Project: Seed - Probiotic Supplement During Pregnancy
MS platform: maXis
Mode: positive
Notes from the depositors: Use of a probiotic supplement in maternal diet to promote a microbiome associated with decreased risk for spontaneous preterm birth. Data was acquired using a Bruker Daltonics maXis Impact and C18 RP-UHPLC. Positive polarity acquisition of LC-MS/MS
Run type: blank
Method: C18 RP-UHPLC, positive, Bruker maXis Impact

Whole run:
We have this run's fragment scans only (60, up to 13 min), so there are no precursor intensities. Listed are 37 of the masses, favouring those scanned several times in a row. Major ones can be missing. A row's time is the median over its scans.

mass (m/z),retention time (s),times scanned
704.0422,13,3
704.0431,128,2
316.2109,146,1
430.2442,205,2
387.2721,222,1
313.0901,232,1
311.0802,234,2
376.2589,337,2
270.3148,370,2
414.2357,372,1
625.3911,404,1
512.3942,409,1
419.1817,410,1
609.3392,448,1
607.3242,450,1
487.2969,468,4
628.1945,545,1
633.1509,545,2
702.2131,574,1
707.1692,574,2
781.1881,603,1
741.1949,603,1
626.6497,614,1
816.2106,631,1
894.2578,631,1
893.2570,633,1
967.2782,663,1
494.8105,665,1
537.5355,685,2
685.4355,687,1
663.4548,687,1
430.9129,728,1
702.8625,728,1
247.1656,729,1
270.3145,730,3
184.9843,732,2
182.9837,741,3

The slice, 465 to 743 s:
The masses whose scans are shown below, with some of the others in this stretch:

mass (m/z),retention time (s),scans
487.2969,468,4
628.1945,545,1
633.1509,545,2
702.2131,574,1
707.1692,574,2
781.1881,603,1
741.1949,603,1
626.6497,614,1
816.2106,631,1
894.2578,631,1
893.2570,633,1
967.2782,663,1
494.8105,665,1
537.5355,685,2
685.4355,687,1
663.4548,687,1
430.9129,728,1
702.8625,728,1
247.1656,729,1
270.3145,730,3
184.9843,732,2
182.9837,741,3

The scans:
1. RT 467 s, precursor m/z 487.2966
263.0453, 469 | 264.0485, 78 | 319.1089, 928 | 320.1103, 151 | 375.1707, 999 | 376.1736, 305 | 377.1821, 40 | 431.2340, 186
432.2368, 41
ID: Mass differences fit C4H8 to 431.2340. Tentatively CC(C)(C)c1cc2c(c(C(C)(C)C)c1)OP(=O)(O)Oc1c(cc(C(C)(C)C)cc1C(C)(C)C)C2 (C29H43O4P, [M+H]+). (p = 0.53). Class: Organic phosphoric acids and derivatives.
Chance of each structure for C29H43O4P [M+H]+: 53% CC(C)(C)c1cc2c(c(C(C)(C)C)c1)OP(=O)(O)Oc1c(cc(C(C)(C)C)cc1C(C)(C)C)C2; 4% CC(C)(C)c1ccc2c(C(C)(C)C)c1Cc1c(C(C)(C)C)ccc(c1C(C)(C)C)OP(=O)(O)O2; 4% COP1(=O)Oc2c(cc(C(C)(C)C)cc2C(C)(C)C)-c2cc(C(C)(C)C)cc(C(C)(C)C)c2O1; 4% CC(C)(C)c1cc2c(c(C(C)(C)C)c1)Cc1c(cc(C(C)(C)C)cc1C(C)(C)C)OP(=O)(O)O2; 35% something else

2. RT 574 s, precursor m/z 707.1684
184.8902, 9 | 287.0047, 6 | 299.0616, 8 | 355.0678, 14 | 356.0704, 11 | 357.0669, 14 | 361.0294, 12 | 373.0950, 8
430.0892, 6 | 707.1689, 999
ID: Likely siloxane background ion. A better scan would help confirm this. (p = 0.93)

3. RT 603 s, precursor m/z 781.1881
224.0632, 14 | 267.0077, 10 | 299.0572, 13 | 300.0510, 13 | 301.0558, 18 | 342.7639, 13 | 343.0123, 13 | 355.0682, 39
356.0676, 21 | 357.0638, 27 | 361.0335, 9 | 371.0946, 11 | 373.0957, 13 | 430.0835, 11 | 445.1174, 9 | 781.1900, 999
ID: Likely siloxane background ion. A better scan would help confirm this. (p = 0.83)

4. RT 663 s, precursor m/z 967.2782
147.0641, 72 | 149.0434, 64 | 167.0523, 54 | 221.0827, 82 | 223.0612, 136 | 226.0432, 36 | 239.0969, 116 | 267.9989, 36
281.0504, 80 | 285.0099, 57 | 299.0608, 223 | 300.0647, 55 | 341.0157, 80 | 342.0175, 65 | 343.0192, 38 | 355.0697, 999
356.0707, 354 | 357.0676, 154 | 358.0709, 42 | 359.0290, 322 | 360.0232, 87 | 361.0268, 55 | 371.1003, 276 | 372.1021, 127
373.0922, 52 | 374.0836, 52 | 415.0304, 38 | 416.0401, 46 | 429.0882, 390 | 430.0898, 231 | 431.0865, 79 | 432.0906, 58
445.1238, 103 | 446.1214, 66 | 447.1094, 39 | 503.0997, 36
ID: Likely siloxane background ion. (p = 0.95)

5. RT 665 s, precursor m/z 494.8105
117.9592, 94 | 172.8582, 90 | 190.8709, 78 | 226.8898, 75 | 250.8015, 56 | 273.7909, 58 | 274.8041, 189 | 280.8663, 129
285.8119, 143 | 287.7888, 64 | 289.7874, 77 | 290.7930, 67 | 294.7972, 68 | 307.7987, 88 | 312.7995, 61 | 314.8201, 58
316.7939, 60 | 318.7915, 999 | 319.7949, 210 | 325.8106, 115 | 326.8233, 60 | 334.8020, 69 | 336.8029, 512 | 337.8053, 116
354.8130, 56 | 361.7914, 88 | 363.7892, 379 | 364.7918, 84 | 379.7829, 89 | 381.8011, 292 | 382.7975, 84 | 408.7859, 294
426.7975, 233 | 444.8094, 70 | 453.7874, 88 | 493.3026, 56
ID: Likely inorganic or metal-containing ion. (p = 0.80)

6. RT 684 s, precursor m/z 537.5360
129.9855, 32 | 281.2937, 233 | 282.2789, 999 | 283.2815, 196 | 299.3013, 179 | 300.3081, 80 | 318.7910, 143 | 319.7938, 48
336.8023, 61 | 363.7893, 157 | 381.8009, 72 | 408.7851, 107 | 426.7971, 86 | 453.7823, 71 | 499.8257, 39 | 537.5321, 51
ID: [M+H]+ of C34H68N2O2; a weak lead is N-[2-(hexadecanoylamino)ethyl]hexadecanamide, CCCCCCCCCCCCCCCC(=O)NCCNC(=O)CCCCCCCCCCCCCCC or something close to it. (p = 0.68) Class: Fatty Acyls. A better scan would help confirm this.

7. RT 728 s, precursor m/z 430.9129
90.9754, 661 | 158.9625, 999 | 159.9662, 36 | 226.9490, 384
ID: Likely salt cluster ion. (p = 0.80)

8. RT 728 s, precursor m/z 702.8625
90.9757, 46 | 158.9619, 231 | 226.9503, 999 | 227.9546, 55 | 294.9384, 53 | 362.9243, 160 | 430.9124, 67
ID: Likely salt cluster ion. (p = 0.82)

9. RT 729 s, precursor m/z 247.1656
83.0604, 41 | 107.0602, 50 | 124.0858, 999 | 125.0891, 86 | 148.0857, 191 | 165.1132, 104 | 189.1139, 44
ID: Best ion formula, uncertain: C12H19N6+. (p = 0.74)

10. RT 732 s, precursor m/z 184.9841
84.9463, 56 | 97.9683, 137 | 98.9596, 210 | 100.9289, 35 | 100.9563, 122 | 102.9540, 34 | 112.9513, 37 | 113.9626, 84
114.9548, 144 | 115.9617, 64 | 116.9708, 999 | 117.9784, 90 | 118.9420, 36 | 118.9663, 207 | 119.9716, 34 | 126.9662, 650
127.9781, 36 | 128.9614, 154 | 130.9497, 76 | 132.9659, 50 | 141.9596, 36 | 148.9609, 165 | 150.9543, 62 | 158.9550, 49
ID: Likely inorganic or metal-containing ion. (p = 0.80)

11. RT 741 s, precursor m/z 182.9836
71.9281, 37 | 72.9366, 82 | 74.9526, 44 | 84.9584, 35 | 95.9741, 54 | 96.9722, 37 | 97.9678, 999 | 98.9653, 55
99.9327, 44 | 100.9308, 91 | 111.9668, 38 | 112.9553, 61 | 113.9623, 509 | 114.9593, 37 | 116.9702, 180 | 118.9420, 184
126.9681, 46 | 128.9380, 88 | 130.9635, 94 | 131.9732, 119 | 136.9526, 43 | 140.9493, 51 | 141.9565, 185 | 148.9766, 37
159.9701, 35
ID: Likely inorganic or metal-containing ion. (p = 0.80)

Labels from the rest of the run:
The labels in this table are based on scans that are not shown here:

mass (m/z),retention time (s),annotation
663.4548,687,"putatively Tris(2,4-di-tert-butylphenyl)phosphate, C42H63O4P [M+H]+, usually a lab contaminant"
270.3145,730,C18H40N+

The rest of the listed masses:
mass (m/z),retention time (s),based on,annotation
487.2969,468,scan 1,"tentatively CC(C)(C)c1cc2c(c(C(C)(C)C)c1)OP(=O)(O)Oc1c(cc(C(C)(C)C)cc1C(C)(C)C)C2, C29H43O4P [M+H]+, usually a lab contaminant"
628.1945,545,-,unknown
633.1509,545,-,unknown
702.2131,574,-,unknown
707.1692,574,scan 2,probably a siloxane background ion
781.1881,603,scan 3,probably a siloxane background ion
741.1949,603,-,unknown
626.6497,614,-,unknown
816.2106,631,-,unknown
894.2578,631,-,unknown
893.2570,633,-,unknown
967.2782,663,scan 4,probably a siloxane background ion
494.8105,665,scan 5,probably an inorganic or metal-containing ion
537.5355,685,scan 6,"tentatively N-[2-(hexadecanoylamino)ethyl]hexadecanamide or an isomer, C34H68N2O2 [M+H]+, usually a lab contaminant"
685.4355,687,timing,"probably [M+Na]+ of the molecule that gives 663.4548 (putatively Tris(2,4-di-tert-butylphenyl)phosphate), usually a lab contaminant"
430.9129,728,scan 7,probably a salt cluster ion
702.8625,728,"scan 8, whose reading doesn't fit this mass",unknown
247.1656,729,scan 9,tentatively C12H19N6+
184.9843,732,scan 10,probably an inorganic or metal-containing ion
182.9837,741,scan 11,probably an inorganic or metal-containing ion

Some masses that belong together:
- At 687 s, 2 masses probably come from one molecule, putatively Tris(2,4-di-tert-butylphenyl)phosphate (C42H63O4P), usually a lab contaminant: 663.4548 [M+H]+ and 685.4355 [M+Na]+.